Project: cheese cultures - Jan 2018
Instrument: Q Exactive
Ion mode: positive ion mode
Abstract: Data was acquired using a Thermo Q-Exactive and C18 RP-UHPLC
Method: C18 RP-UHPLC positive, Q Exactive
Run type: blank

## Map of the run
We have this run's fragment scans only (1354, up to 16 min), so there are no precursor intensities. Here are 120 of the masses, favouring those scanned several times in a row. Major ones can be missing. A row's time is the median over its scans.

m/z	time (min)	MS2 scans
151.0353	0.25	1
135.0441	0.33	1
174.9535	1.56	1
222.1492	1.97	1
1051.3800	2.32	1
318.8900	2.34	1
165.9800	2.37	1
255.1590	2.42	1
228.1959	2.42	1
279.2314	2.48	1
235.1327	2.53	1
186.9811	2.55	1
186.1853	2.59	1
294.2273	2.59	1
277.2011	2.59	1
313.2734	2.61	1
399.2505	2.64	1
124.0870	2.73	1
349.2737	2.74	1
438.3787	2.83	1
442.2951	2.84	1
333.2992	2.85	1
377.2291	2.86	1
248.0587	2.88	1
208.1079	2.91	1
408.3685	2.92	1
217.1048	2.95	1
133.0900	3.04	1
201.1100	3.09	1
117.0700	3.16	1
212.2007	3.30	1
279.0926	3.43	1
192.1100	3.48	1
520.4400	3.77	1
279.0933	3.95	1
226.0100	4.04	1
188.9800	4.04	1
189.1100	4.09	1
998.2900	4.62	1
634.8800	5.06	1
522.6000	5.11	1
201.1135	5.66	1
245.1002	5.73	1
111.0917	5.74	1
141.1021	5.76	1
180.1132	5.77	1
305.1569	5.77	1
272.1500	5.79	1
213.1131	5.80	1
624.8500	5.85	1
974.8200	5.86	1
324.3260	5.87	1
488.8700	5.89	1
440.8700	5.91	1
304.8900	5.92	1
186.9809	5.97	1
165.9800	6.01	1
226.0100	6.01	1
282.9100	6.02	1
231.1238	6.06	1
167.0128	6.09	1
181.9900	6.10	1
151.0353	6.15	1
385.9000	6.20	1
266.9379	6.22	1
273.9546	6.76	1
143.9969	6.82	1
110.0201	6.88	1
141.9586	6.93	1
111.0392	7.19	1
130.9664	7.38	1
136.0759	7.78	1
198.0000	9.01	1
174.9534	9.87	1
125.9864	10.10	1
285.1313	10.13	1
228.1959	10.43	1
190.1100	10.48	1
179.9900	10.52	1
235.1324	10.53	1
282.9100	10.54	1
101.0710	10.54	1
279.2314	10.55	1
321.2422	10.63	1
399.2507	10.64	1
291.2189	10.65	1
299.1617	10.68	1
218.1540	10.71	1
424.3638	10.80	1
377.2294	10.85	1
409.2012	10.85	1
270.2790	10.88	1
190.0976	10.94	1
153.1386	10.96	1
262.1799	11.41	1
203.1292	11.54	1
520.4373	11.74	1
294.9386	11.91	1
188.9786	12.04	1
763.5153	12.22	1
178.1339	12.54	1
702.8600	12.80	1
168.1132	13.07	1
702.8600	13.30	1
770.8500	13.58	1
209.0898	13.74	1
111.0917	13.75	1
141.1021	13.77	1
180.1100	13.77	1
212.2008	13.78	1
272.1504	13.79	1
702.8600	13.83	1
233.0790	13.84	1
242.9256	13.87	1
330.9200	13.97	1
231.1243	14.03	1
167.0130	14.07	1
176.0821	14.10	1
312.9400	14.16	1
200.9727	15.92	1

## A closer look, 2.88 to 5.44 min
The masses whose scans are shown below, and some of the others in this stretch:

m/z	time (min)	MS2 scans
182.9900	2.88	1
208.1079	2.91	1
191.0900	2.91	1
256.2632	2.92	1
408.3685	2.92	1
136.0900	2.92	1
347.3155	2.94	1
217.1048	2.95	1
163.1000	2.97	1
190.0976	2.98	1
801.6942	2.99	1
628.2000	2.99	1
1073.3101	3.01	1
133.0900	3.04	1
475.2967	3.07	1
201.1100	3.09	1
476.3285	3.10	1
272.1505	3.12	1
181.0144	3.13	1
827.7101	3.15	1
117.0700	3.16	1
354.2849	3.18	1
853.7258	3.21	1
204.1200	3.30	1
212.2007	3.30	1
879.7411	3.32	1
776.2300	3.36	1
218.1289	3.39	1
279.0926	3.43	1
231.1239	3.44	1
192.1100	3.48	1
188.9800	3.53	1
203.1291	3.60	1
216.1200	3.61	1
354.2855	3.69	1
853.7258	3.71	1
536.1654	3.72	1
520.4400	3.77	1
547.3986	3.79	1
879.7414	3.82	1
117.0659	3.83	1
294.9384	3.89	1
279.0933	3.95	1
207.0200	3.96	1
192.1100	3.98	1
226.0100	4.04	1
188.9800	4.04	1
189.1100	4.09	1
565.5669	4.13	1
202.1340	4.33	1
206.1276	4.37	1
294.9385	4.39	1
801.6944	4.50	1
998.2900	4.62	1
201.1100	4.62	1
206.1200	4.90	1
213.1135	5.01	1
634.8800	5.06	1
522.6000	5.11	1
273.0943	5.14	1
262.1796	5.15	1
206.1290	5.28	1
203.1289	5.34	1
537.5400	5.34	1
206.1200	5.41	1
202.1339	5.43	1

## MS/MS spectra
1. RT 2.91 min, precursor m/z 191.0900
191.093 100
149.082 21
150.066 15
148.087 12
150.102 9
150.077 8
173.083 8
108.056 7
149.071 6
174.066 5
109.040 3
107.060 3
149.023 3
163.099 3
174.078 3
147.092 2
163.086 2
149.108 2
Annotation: The ion is C9H11N4O+. Confidence 0.91.
Peak assignments:
- 107.060 C6H7N2+ (loss of C3H4N2O)
- 108.056 C5H6N3+ (loss of C4H5NO)
- 109.040 C5H5N2O+ (loss of C4H6N2)
- 148.087 C8H10N3+ (loss of HNCO)
- 149.071 C8H9N2O+ (loss of CH2N2)
- 149.082 C7H9N4+ (loss of C2H2O)
- 150.066 C7H8N3O+ (loss of C2H3N)
- 163.099 C8H11N4+ (loss of CO)
- 173.083 C9H9N4+ (loss of H2O)
- 174.066 C9H8N3O+ (loss of NH3)
- 191.093 C9H11N4O+ (precursor)

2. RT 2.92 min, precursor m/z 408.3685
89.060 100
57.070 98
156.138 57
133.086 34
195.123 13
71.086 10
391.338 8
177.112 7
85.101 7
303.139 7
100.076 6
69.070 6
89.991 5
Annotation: The ion is C22H50NO5+. Confidence 0.99. Likely class: Organooxygen compounds.
Peak assignments:
- 57.070 C4H9+
- 69.070 C5H9+
- 71.086 C5H11+
- 85.101 C6H13+
- 156.138 C9H18NO+
- 195.123 C8H19O5+

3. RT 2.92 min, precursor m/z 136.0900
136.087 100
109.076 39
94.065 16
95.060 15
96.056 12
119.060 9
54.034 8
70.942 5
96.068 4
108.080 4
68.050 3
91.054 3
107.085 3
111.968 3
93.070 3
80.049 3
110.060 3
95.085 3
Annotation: Low-mass fragments fit 107.085 C8H11+, 95.085 C7H11+, 93.070 C7H9+, 91.054 C7H7+.

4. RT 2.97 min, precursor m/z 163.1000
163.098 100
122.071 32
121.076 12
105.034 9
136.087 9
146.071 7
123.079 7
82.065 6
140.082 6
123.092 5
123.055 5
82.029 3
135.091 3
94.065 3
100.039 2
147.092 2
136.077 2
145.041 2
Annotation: The ion is C8H11N4+. Confidence 0.91.
Peak assignments:
- 82.065 C5H8N+ (loss of C3H3N3)
- 94.065 C6H8N+ (loss of C2H3N3)
- 121.076 C7H9N2+ (loss of CH2N2)
- 122.071 C6H8N3+ (loss of C2H3N)
- 123.079 C6H9N3+•
- 123.092 C7H11N2+ (loss of CN2)
- 136.087 C7H10N3+ (loss of HCN)
- 146.071 C8H8N3+ (loss of NH3)
- 163.098 C8H11N4+ (precursor)

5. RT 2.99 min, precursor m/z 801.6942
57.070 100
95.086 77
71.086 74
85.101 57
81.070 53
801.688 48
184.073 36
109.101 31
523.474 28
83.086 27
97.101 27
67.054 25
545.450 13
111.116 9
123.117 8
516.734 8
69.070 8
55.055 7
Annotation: Low-mass fragments fit 123.117 C9H15+, 111.116 C8H15+, 109.101 C8H13+, 97.101 C7H13+, 95.086 C7H11+, 85.101 C6H13+, 83.086 C6H11+, 81.070 C6H9+, 71.086 C5H11+, 69.070 C5H9+, 67.054 C5H7+, 57.070 C4H9+, 55.055 C4H7+.

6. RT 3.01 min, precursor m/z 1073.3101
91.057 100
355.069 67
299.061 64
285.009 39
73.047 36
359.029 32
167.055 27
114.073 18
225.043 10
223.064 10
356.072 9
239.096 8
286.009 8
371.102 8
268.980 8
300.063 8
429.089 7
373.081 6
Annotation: Reads as siloxane background ion. Confidence 0.95.

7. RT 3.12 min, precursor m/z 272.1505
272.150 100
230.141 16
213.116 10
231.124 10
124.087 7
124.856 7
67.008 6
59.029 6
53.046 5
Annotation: The ion is C14H18N5O+. This ion alone may not settle the call.

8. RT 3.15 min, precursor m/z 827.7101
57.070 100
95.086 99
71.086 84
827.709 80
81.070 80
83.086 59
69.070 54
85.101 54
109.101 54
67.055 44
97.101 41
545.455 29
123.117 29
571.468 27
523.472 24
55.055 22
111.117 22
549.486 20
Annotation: C51H96NaO6+; most likely C51H96O6 as [M+Na]+. No structure assigned. Confidence 0.92. Likely class: Glycerolipids.
Peak assignments:
- 55.055 C4H7+
- 57.070 C4H9+
- 67.055 C5H7+
- 69.070 C5H9+
- 71.086 C5H11+
- 81.070 C6H9+
- 83.086 C6H11+
- 85.101 C6H13+
- 95.086 C7H11+
- 97.101 C7H13+
- 109.101 C8H13+
- 111.117 C8H15+
- 123.117 C9H15+
- 545.455 C33H62NaO4+
- 571.468 C35H64NaO4+
- 827.709 C51H96NaO6+ (precursor)

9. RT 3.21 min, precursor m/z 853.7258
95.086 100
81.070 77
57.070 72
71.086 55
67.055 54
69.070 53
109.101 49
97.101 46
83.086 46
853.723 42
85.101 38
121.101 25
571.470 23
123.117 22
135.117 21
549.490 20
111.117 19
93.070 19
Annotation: C53H98NaO6+; most likely C53H98O6 as [M+Na]+. No structure assigned. Confidence 0.93. Likely class: Glycerolipids.
Peak assignments:
- 57.070 C4H9+
- 67.055 C5H7+
- 69.070 C5H9+
- 71.086 C5H11+
- 81.070 C6H9+
- 83.086 C6H11+
- 85.101 C6H13+
- 93.070 C7H9+
- 95.086 C7H11+
- 97.101 C7H13+
- 109.101 C8H13+
- 111.117 C8H15+
- 121.101 C9H13+
- 123.117 C9H15+
- 135.117 C10H15+
- 549.490 C35H65O4+
- 571.470 C35H64NaO4+
- 853.723 C53H98NaO6+ (precursor)

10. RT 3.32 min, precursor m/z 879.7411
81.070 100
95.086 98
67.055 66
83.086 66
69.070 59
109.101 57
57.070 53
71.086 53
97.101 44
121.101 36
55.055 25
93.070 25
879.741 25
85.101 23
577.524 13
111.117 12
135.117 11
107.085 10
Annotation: C55H100NaO6+; most likely C55H100O6 as [M+Na]+. No structure assigned. Confidence 0.89. Likely class: Glycerolipids.
Peak assignments:
- 55.055 C4H7+
- 57.070 C4H9+
- 67.055 C5H7+
- 69.070 C5H9+
- 71.086 C5H11+
- 81.070 C6H9+
- 83.086 C6H11+
- 85.101 C6H13+
- 93.070 C7H9+
- 95.086 C7H11+
- 97.101 C7H13+
- 107.085 C8H11+
- 109.101 C8H13+
- 111.117 C8H15+
- 121.101 C9H13+
- 135.117 C10H15+
- 879.741 C55H100NaO6+ (precursor)

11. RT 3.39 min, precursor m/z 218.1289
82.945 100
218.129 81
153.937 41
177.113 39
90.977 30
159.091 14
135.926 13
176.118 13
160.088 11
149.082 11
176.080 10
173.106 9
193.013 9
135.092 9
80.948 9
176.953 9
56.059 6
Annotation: Neutral losses: C2H2O to 176.118. Low-mass fragments fit 159.091 C10H11N2+, 149.082 C7H9N4+, 135.092 C8H11N2+.

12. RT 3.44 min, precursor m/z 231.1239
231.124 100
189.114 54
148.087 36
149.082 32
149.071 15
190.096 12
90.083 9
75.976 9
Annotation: C12H15N4O+; most likely C12H14N4O as [M+H]+. No structure assigned. Confidence 0.85.
Peak assignments:
- 148.087 C8H10N3+ (loss of C4H5NO)
- 149.071 C8H9N2O+ (loss of C4H6N2)
- 149.082 C7H9N4+ (loss of C5H6O)
- 189.114 C10H13N4+ (loss of C2H2O)
- 231.124 C12H15N4O+ (precursor)

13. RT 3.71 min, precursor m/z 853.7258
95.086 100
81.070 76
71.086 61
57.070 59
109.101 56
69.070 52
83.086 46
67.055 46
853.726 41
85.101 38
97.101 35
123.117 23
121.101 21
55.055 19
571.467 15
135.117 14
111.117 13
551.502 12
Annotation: C53H98NaO6+; most likely C53H98O6 as [M+Na]+. No structure assigned. Confidence 0.93. Likely class: Glycerolipids.
Peak assignments:
- 55.055 C4H7+
- 57.070 C4H9+
- 67.055 C5H7+
- 69.070 C5H9+
- 71.086 C5H11+
- 81.070 C6H9+
- 83.086 C6H11+
- 85.101 C6H13+
- 95.086 C7H11+
- 97.101 C7H13+
- 109.101 C8H13+
- 111.117 C8H15+
- 121.101 C9H13+
- 123.117 C9H15+
- 135.117 C10H15+
- 551.502 C33H68NaO4+
- 853.726 C53H98NaO6+ (precursor)

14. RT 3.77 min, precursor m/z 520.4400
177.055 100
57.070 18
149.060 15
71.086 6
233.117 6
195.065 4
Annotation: Ranked ion formulas (unconfirmed): C29H62NO4S+, score 0.89. The first would be C29H61NO4S as [M+H]+. If C29H62NO4S+: fragments: 71.086 C5H11+, 57.070 C4H9+.

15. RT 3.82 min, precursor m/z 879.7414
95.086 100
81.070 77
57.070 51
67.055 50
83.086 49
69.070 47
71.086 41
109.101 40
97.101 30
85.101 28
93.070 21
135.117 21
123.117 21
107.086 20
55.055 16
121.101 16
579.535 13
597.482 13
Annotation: C55H100NaO6+; most likely C55H100O6 as [M+Na]+. No structure assigned. Confidence 0.86. Likely class: Glycerolipids.
Peak assignments:
- 55.055 C4H7+
- 57.070 C4H9+
- 67.055 C5H7+
- 69.070 C5H9+
- 71.086 C5H11+
- 81.070 C6H9+
- 83.086 C6H11+
- 85.101 C6H13+
- 93.070 C7H9+
- 95.086 C7H11+
- 97.101 C7H13+
- 107.086 C8H11+
- 109.101 C8H13+
- 121.101 C9H13+
- 123.117 C9H15+
- 135.117 C10H15+
- 579.535 C37H71O4+

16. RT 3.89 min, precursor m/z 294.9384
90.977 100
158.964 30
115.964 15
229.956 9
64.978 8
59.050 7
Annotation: Reads as salt cluster ion. Confidence 0.80.

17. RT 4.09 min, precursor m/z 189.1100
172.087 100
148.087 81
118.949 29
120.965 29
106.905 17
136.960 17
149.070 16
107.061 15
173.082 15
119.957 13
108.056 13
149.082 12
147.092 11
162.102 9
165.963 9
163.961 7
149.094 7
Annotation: Low-mass fragments fit 108.056 C5H6N3+, 107.061 C6H7N2+.

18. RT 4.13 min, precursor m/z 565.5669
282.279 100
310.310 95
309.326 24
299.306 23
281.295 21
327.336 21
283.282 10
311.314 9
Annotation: C36H73N2O2+; most likely C36H72N2O2 as [M+H]+. No structure assigned. Confidence 0.99. Likely class: Fatty Acyls.
Chance of each structure for C36H72N2O2 [M+H]+:
- N-[2-(hexadecanoylamino)ethyl]octadecanamide, CCCCCCCCCCCCCCCCCC(=O)NCCNC(=O)CCCCCCCCCCCCCCC, p=57%
- something else, p=43%
Peak assignments:
- 281.295 C18H37N2+
- 282.279 C18H36NO+
- 299.306 C18H39N2O+
- 309.326 C20H41N2+
- 310.310 C20H40NO+

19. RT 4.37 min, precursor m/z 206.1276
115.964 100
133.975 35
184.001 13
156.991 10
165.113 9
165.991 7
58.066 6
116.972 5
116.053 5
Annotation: Low-mass fragments fit 165.113 C8H13N4+, 58.066 C3H8N+.

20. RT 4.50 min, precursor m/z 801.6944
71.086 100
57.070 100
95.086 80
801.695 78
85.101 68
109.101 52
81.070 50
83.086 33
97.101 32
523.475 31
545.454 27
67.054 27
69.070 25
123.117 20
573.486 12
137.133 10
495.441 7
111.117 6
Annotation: Tentative composition C49H94NaO6+.
Peak assignments:
- 57.070 C4H9+
- 67.054 C5H7+
- 69.070 C5H9+
- 71.086 C5H11+
- 81.070 C6H9+
- 83.086 C6H11+
- 85.101 C6H13+
- 95.086 C7H11+
- 97.101 C7H13+
- 109.101 C8H13+
- 111.117 C8H15+
- 123.117 C9H15+
- 137.133 C10H17+
- 495.441 C31H59O4+
- 545.454 C33H62NaO4+
- 573.486 C35H66NaO4+
- 801.695 C49H94NaO6+ (precursor)

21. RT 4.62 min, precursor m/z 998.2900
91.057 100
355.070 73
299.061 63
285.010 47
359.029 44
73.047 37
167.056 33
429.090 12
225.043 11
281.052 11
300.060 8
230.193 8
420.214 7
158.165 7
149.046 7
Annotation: Low-mass fragments fit 158.165 C8H20N3+, 149.046 C6H5N4O+.

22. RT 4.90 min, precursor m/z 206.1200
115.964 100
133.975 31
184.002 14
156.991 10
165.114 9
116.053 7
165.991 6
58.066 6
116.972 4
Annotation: Low-mass fragments fit 58.066 C3H8N+.

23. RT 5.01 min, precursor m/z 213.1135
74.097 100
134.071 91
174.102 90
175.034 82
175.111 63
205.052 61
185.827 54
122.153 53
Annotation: The ion is C12H13N4+. This ion alone may not settle the call.

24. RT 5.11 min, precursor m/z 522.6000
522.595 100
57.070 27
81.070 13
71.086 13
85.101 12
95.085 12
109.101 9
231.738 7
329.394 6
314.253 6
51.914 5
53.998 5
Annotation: The ion is C36H76N+.

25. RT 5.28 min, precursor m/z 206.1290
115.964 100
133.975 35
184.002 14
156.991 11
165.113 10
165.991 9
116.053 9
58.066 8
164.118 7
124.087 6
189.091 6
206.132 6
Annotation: Low-mass fragments fit 165.113 C8H13N4+, 164.118 C9H14N3+, 124.087 C6H10N3+, 58.066 C3H8N+.

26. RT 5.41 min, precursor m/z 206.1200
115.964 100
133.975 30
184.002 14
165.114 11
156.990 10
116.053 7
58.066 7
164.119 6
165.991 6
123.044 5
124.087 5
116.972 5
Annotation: Low-mass fragments fit 58.066 C3H8N+.

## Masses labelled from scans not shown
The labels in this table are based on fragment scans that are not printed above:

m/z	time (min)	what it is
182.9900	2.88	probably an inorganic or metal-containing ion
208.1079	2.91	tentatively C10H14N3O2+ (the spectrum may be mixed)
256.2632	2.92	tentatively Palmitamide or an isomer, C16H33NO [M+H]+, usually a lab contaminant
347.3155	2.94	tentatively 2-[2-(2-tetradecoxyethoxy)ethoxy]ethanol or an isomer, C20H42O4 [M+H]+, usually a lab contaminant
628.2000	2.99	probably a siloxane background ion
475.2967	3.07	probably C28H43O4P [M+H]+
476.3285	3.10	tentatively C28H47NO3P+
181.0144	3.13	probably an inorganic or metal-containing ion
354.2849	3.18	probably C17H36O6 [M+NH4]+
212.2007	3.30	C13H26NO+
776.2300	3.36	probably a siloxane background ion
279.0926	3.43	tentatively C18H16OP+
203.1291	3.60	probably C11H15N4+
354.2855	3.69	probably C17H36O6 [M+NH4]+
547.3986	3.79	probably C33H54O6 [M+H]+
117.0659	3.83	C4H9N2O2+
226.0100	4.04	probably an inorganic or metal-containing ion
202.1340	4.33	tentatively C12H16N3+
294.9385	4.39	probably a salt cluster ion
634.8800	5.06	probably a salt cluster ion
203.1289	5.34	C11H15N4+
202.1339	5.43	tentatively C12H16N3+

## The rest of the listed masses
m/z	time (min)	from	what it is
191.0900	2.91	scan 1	C9H11N4O+
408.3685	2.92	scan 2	C22H50NO5+
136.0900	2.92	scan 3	unknown
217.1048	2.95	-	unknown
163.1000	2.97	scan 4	C8H11N4+
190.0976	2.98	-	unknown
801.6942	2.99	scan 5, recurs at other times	unknown (perhaps background, or a peak's tail)
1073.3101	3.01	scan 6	probably a siloxane background ion
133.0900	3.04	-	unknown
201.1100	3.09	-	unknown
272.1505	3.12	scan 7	probably C14H18N5O+
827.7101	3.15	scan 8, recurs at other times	probably C51H96O6 [M+Na]+ (perhaps background, or a peak's tail)
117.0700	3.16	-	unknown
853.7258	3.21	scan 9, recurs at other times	probably C53H98O6 [M+Na]+ (perhaps background, or a peak's tail)
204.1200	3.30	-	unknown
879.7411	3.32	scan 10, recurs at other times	probably C55H100O6 [M+Na]+ (perhaps background, or a peak's tail)
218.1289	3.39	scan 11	unknown
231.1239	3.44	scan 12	probably C12H14N4O [M+H]+
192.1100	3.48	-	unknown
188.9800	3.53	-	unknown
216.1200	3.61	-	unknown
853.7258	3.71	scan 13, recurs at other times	probably C53H98O6 [M+Na]+ (perhaps background, or a peak's tail)
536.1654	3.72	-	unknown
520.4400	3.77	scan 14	unknown
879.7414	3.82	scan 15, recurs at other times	probably C55H100O6 [M+Na]+ (perhaps background, or a peak's tail)
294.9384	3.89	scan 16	probably a salt cluster ion
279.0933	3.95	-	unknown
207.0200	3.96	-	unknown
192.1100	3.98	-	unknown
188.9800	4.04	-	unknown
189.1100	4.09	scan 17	unknown
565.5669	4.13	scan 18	probably C36H72N2O2 [M+H]+
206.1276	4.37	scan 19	unknown
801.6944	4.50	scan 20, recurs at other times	tentatively C49H94NaO6+ (perhaps background, or a peak's tail)
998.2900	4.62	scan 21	unknown
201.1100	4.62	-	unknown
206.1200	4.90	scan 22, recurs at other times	unknown (perhaps background, or a peak's tail)
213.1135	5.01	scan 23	probably C12H13N4+
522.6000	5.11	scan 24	probably C36H76N+
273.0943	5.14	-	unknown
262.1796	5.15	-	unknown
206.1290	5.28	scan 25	unknown
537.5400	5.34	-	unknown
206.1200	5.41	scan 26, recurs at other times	unknown (perhaps background, or a peak's tail)